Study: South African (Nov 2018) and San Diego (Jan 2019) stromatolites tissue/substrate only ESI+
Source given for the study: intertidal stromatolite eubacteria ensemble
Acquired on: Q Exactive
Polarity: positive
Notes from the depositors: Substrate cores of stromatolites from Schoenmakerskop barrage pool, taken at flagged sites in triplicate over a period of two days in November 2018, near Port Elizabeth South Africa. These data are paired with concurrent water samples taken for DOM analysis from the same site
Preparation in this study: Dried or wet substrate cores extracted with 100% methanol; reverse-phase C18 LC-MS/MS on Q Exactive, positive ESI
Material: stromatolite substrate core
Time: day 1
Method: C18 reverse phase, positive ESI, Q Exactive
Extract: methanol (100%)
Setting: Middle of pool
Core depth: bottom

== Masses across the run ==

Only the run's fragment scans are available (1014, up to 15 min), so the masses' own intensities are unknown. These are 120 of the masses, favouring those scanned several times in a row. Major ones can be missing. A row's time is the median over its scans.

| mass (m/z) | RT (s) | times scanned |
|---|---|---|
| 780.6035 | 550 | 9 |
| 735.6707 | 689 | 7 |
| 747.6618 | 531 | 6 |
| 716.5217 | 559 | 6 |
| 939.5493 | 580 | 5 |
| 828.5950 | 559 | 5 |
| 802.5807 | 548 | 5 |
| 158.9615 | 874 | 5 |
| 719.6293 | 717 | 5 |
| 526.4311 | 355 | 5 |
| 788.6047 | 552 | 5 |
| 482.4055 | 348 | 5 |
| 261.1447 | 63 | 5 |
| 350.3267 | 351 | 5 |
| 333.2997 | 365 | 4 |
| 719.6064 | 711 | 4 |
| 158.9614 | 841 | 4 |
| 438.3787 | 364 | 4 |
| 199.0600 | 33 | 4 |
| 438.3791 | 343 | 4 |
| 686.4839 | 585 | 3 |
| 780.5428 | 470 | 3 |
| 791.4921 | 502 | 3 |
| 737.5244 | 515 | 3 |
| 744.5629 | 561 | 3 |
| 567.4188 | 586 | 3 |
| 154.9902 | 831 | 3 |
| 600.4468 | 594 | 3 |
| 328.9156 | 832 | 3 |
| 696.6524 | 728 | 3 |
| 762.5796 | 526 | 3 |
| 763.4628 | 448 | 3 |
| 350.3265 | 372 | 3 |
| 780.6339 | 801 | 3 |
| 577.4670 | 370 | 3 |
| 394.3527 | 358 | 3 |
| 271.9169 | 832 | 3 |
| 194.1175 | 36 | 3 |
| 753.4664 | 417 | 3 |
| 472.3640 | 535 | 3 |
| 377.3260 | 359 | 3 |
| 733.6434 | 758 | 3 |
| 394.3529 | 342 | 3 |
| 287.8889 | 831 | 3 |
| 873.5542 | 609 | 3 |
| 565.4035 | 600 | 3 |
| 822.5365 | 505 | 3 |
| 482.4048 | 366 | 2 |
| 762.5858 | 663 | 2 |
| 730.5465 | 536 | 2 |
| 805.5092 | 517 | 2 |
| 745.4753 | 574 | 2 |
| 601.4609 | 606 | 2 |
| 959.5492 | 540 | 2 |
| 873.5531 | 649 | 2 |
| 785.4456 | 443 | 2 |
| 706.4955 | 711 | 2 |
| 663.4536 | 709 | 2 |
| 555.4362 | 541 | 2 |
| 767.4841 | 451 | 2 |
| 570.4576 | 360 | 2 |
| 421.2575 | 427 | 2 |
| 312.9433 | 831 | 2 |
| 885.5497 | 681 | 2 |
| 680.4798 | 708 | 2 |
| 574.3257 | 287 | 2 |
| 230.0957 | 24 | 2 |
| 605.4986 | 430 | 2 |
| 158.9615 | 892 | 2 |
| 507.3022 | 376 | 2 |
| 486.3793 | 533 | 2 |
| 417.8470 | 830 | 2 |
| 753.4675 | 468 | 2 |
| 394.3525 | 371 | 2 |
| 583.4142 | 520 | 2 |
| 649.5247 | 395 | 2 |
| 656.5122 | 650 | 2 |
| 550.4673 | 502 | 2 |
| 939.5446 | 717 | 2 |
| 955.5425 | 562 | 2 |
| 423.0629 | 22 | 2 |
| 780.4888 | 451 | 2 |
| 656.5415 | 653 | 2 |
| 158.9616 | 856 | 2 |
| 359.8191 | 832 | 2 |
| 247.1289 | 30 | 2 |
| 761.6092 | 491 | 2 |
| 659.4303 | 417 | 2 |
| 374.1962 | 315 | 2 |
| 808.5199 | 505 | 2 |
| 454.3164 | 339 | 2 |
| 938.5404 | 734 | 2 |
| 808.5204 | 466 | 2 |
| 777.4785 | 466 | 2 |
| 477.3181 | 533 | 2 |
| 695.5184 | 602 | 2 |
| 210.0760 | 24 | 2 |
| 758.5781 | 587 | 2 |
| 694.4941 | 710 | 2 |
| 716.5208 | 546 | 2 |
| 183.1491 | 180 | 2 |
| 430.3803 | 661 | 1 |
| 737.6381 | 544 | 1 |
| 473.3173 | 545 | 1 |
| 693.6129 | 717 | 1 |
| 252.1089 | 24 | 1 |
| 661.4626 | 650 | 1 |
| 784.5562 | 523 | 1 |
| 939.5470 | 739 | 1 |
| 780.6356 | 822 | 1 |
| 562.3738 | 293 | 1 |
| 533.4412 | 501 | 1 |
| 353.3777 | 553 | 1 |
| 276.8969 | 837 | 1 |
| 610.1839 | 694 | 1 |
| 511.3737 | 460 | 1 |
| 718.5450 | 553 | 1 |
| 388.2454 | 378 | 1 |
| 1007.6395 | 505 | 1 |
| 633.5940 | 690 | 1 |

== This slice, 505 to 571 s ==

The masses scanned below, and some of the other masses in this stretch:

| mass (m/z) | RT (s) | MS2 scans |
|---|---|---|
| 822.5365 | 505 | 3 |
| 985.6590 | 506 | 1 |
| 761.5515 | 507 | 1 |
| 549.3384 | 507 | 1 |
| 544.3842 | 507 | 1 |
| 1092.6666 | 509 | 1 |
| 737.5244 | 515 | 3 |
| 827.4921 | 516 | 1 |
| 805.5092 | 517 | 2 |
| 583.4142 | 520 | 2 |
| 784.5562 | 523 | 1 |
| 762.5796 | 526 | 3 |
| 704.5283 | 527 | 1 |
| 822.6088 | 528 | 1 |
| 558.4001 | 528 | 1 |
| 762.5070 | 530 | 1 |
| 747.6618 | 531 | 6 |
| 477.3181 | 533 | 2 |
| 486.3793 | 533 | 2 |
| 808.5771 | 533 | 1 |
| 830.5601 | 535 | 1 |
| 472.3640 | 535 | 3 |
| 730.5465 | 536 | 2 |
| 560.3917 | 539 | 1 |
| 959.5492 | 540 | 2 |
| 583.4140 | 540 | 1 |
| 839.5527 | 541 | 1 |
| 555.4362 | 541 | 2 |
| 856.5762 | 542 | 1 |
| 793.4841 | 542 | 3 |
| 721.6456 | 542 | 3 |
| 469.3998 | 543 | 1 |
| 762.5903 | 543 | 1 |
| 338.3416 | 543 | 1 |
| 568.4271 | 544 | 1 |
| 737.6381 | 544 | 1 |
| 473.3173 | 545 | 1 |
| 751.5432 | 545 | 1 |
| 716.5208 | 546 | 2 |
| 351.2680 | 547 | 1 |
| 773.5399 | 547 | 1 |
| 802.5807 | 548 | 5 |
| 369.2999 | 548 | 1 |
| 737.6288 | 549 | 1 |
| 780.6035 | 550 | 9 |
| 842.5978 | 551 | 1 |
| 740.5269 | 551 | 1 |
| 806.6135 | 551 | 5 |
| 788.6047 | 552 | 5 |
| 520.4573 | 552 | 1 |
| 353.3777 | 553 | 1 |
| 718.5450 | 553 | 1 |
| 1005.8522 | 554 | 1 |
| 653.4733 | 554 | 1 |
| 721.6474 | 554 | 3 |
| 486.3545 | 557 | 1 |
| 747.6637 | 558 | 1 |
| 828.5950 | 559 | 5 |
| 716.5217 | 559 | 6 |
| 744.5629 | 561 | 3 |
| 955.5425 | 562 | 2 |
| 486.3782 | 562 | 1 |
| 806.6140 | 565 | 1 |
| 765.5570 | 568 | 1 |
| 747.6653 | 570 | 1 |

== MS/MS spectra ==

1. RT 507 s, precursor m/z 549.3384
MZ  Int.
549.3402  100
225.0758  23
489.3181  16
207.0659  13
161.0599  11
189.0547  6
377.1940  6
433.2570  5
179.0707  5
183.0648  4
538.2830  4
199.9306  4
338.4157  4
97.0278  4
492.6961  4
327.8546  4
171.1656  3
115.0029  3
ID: Precursor loses C2H4O2 to 489.3181. Small ions: 115.0029 C4H3O4+.

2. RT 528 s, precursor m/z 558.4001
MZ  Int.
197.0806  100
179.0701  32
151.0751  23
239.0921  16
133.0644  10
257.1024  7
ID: C30H56NO8+; most likely C30H52O8 as [M+NH4]+. No structure assigned. Confidence 0.85.
Fragment ions: 133.0644 C9H9O+ | 151.0751 C9H11O2+ | 179.0701 C10H11O3+ | 197.0806 C10H13O4+ | 239.0921 C12H15O5+ | 257.1024 C12H17O6+

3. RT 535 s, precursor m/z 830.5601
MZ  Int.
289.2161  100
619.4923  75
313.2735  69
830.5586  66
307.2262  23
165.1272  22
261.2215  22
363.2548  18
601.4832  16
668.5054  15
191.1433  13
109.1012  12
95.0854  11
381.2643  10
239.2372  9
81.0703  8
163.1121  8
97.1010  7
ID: Precursor loses C6H10O5 to 668.5054. Small ions: 165.1272 C11H17O+, 163.1121 C11H15O+, 109.1012 C8H13+, 97.1010 C7H13+, 95.0854 C7H11+, 81.0703 C6H9+.

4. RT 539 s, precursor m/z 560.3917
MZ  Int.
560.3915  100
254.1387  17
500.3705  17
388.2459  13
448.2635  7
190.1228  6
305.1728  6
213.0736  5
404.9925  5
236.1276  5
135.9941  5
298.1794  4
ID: Best ion formula, uncertain: C31H55NNaO6+. Confidence 0.66.
Fragment ions: 190.1228 C12H16NO+ | 213.0736 C8H14NaO5+ | 236.1276 C13H18NO3+ | 254.1387 C13H20NO4+ | 298.1794 C19H24NO2+ | 305.1728 C16H26NaO4+ | 388.2459 C21H35NNaO4+ | 500.3705 C29H51NNaO4+ (loss of C2H4O2) | 560.3915 C31H55NNaO6+ (precursor)

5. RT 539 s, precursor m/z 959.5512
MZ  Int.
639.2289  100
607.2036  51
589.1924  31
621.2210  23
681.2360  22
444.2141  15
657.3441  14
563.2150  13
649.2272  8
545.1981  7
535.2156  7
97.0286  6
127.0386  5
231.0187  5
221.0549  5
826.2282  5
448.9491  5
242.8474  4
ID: Small ions: 127.0386 C6H7O3+, 97.0286 C5H5O2+.

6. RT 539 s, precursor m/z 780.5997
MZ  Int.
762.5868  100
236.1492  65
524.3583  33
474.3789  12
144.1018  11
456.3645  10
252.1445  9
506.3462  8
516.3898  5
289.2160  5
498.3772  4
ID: Precursor loses H2O to 762.5868. Small ions: 144.1018 C7H14NO2+.

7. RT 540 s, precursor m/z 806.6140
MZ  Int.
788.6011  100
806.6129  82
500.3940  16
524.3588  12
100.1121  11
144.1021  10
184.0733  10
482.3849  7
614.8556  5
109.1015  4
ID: Precursor loses H2O to 788.6011. Small ions: 144.1021 C7H14NO2+, 100.1121 C6H14N+.

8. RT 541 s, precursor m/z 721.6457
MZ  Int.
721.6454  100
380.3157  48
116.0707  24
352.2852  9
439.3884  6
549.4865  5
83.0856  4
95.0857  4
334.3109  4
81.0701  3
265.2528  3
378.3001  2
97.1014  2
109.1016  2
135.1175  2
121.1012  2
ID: Candidate ion formulas, none certain: C44H85N2O5+, score 0.57. Assuming C44H85N2O5+: fragments: 549.4865 C35H65O4+, 439.3884 C26H51N2O3+, 380.3157 C23H42NO3+, 378.3001 C23H40NO3+, 352.2852 C21H38NO3+, 334.3109 C22H40NO+, 265.2528 C18H33O+, 135.1175 C10H15+, 121.1012 C9H13+, 116.0707 C5H10NO2+, 109.1016 C8H13+, 97.1014 C7H13+, 95.0857 C7H11+, 83.0856 C6H11+, 81.0701 C6H9+.

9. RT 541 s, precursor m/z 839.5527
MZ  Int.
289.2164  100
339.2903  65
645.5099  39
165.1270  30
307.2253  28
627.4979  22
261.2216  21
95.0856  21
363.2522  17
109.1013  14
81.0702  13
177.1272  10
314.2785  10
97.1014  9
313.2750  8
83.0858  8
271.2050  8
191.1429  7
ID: Small ions: 165.1270 C11H17O+, 109.1013 C8H13+, 97.1014 C7H13+, 95.0856 C7H11+, 83.0858 C6H11+, 81.0702 C6H9+.

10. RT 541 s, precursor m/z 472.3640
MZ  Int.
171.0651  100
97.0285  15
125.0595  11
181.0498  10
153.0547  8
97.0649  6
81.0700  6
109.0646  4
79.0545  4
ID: C26H50NO6+; most likely C26H46O6 as [M+NH4]+. No structure assigned. Confidence 0.88.
Fragment ions: 79.0545 C6H7+ | 81.0700 C6H9+ | 97.0285 C5H5O2+ | 97.0649 C6H9O+ | 109.0646 C7H9O+ | 125.0595 C7H9O2+ | 153.0547 C8H9O3+ | 171.0651 C8H11O4+ | 181.0498 C9H9O4+

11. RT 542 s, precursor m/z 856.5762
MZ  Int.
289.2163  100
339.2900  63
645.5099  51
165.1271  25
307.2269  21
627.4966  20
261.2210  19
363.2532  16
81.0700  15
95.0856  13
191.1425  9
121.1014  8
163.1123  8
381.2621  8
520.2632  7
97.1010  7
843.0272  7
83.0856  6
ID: Small ions: 165.1271 C11H17O+, 121.1014 C9H13+, 97.1010 C7H13+, 95.0856 C7H11+, 83.0856 C6H11+, 81.0700 C6H9+.

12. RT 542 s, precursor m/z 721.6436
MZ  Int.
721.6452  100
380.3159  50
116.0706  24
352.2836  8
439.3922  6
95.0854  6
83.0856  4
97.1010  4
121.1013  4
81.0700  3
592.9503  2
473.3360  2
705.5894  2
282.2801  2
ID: Candidate ion formulas, none certain: C44H85N2O5+, score 0.32. Small ions: 121.1013 C9H13+, 116.0706 C5H10NO2+, 97.1010 C7H13+, 95.0854 C7H11+, 83.0856 C6H11+, 81.0700 C6H9+.

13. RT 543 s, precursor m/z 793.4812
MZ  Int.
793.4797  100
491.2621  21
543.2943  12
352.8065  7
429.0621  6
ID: Best ion formula, uncertain: C45H71NaO8P+. Another ion of the same compound would help confirm this.

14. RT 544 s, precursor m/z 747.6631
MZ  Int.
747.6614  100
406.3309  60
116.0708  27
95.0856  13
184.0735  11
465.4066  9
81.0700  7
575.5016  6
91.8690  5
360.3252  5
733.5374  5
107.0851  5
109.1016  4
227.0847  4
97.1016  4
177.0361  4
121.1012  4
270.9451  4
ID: Small ions: 121.1012 C9H13+, 116.0708 C5H10NO2+, 109.1016 C8H13+, 107.0851 C8H11+, 97.1016 C7H13+, 95.0856 C7H11+, 81.0700 C6H9+.

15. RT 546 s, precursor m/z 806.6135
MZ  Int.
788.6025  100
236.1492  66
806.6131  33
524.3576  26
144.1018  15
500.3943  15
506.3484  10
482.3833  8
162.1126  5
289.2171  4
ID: Precursor loses H2O to 788.6025. Small ions: 162.1126 C7H16NO3+, 144.1018 C7H14NO2+.

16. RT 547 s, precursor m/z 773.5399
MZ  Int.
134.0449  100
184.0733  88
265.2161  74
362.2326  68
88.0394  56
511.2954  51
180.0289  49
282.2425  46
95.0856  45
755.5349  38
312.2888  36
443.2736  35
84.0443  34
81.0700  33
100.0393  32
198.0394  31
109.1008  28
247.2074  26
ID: Small ions: 109.1008 C8H13+, 100.0393 C4H6NO2+, 95.0856 C7H11+, 88.0394 C3H6NO2+, 84.0443 C4H6NO+, 81.0700 C6H9+. Commonly read as 84.0443 (glutamate or glutamine fragment), though other structures fit.

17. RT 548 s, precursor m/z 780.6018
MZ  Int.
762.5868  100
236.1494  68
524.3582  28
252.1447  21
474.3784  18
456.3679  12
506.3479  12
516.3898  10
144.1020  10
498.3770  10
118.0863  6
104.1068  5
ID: Small ions: 144.1020 C7H14NO2+, 118.0863 C5H12NO2+, 104.1068 C5H14NO+.

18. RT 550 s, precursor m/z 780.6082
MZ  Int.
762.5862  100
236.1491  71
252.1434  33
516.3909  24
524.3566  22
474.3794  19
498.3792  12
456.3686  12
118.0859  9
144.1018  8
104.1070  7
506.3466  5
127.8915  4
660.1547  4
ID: Small ions: 144.1018 C7H14NO2+, 118.0859 C5H12NO2+, 104.1070 C5H14NO+.

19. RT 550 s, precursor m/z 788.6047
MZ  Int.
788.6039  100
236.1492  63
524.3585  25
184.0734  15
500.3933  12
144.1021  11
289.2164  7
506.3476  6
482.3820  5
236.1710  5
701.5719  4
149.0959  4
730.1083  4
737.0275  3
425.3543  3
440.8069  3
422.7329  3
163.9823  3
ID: Best ion formula, uncertain: C44H85NO8P+. What was isolated is the M+2 isotope of that ion. Confidence 0.51.

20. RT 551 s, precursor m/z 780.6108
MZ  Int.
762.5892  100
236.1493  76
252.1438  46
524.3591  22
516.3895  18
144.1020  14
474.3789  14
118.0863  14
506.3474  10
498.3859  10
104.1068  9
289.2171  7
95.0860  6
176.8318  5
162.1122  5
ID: Small ions: 144.1020 C7H14NO2+, 118.0863 C5H12NO2+, 104.1068 C5H14NO+, 95.0860 C7H11+.

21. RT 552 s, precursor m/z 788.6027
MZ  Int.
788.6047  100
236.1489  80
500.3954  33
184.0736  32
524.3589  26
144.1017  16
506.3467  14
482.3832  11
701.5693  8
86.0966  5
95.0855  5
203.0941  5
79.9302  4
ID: Small ions: 144.1017 C7H14NO2+, 95.0855 C7H11+, 86.0966 C5H12N+.

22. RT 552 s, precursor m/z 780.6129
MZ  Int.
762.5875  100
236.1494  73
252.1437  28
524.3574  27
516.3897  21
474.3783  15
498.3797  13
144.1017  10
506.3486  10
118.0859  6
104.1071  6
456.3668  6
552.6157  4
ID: Small ions: 144.1017 C7H14NO2+, 118.0859 C5H12NO2+, 104.1071 C5H14NO+.

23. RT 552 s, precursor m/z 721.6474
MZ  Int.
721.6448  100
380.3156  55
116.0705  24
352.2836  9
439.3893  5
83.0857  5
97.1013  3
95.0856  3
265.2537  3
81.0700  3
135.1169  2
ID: Candidate ion formulas, none certain: C44H85N2O5+, score 0.11. Small ions: 116.0705 C5H10NO2+, 97.1013 C7H13+, 95.0856 C7H11+, 83.0857 C6H11+, 81.0700 C6H9+.

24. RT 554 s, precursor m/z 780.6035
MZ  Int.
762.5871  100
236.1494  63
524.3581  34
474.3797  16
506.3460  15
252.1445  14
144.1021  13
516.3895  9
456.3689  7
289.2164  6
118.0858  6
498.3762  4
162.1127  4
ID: Small ions: 144.1021 C7H14NO2+, 118.0858 C5H12NO2+.

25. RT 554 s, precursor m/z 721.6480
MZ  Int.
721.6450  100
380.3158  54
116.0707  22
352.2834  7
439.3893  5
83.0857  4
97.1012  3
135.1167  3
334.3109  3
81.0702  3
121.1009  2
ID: Small ions: 135.1167 C10H15+, 116.0707 C5H10NO2+, 97.1012 C7H13+, 83.0857 C6H11+.

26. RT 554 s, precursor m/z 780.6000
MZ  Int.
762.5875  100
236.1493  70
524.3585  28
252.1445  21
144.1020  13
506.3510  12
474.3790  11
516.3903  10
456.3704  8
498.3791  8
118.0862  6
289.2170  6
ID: Precursor loses H2O to 762.5875. Small ions: 144.1020 C7H14NO2+, 118.0862 C5H12NO2+.

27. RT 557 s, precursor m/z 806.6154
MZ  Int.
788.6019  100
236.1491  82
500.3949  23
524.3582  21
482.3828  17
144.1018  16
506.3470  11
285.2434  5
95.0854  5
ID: Small ions: 144.1018 C7H14NO2+, 95.0854 C7H11+.

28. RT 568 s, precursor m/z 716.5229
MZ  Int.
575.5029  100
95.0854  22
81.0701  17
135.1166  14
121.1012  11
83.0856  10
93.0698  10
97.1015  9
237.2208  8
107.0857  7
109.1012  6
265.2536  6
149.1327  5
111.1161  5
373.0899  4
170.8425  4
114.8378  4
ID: Lipid: PE 34:2 (C39H74NO8P, [M+H]+).
Fragment ions: 81.0701 C6H9+ | 83.0856 C6H11+ | 93.0698 C7H9+ | 95.0854 C7H11+ | 97.1015 C7H13+ | 107.0857 C8H11+ | 109.1012 C8H13+ | 111.1161 C8H15+ | 121.1012 C9H13+ | 135.1166 C10H15+ | 149.1327 C11H17+ | 237.2208 C16H29O+ | 575.5029 C37H67O4+

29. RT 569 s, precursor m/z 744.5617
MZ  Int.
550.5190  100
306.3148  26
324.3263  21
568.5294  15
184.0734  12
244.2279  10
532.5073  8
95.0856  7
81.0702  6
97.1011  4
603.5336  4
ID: C41H78NO10+; most likely C41H77NO10 as [M+H]+. No structure assigned. Confidence 0.93. Class: Sphingolipids.
Possible structures for C41H77NO10 [M+H]+ (probability): CCCCCCCCCCCCC(O)C(=O)NC(COC1OC(C(=O)O)C(O)C(O)C1O)C(O)CCCCCCCCCC1CC1CCCCCC (0.50) | none of these (0.50)
Fragment ions: 81.0702 C6H9+ | 95.0856 C7H11+ | 97.1011 C7H13+ | 244.2279 C14H30NO2+ | 306.3148 C21H40N+ | 324.3263 C21H42NO+ | 532.5073 C35H66NO2+ | 550.5190 C35H68NO3+ | 568.5294 C35H70NO4+ | 603.5336 C39H71O4+

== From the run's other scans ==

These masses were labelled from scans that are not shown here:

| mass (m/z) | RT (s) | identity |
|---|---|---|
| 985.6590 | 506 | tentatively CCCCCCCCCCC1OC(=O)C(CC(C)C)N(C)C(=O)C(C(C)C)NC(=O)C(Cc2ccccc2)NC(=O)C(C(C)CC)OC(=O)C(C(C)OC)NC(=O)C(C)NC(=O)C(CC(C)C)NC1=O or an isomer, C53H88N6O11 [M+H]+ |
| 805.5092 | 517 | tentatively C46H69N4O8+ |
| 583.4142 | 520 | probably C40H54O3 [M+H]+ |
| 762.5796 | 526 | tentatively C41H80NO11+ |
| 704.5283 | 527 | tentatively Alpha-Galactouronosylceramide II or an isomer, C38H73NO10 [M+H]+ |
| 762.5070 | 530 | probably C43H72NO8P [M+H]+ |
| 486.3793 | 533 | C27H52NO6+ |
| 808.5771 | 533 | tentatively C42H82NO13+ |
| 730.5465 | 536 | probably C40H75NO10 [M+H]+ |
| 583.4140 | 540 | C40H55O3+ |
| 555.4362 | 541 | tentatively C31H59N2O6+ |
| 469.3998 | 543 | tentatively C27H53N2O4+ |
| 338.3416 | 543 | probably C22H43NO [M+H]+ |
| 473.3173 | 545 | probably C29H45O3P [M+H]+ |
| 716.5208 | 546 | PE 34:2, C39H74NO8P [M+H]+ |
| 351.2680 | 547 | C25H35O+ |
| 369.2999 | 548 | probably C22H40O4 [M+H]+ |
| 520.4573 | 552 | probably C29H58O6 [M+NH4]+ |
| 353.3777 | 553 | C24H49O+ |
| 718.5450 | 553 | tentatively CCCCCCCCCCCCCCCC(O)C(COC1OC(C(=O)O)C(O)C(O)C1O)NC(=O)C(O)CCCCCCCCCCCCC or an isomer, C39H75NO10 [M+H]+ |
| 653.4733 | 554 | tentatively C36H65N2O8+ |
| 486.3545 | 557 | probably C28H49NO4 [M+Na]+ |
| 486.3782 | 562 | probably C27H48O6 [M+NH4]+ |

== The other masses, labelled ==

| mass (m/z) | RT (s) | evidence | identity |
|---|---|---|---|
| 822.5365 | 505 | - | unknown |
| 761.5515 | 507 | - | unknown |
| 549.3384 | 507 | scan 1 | unknown |
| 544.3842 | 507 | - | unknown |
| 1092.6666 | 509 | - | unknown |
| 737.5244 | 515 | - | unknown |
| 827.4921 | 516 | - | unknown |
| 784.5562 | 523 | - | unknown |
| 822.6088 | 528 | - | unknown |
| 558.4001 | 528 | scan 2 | probably C30H52O8 [M+NH4]+ |
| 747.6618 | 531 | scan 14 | unknown |
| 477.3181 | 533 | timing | probably [M+Na]+ of the molecule that gives 472.3640 (C26H46O6) |
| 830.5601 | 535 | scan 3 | unknown |
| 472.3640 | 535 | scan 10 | probably C26H46O6 [M+NH4]+ |
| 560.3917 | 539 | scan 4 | tentatively C31H55NNaO6+ |
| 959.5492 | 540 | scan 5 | unknown |
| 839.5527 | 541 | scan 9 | unknown |
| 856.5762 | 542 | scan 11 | unknown |
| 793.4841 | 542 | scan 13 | tentatively C45H71NaO8P+ |
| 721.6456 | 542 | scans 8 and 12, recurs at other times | unknown (perhaps background, or a peak's tail) |
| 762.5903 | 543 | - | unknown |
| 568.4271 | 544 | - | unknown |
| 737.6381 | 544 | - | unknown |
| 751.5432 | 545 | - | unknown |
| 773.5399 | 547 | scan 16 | unknown |
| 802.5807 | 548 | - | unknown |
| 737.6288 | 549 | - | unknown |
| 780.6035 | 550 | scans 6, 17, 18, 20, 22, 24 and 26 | unknown |
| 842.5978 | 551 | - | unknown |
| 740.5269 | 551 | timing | probably [M+Na]+ of the molecule that gives 718.5450 (C39H75NO10) |
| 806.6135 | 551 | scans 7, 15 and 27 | unknown |
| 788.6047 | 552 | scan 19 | perhaps an isotope peak of C44H85NO8P+ |
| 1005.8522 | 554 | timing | probably [2M+H]+ of the molecule that gives 520.4573 (C29H58O6) |
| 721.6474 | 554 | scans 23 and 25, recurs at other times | unknown (perhaps background, or a peak's tail) |
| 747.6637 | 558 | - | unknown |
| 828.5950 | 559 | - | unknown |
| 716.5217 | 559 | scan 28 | PE 34:2, C39H74NO8P [M+H]+ |
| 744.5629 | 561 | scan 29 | probably C41H77NO10 [M+H]+ |
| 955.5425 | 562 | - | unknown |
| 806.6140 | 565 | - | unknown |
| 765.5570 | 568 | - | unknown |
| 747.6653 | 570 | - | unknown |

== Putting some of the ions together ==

- At 535 s, 2 masses probably come from one molecule, C26H46O6: 472.3640 [M+NH4]+ and 477.3181 [M+Na]+.
- At 552 s, 2 masses probably come from one molecule, C29H58O6: 520.4573 [M+NH4]+ and 1005.8522 [2M+H]+.
- At 553 s, 2 masses probably come from one molecule, tentatively CCCCCCCCCCCCCCCC(O)C(COC1OC(C(=O)O)C(O)C(O)C1O)NC(=O)C(O)CCCCCCCCCCCCC or an isomer (C39H75NO10): 718.5450 [M+H]+ and 740.5269 [M+Na]+.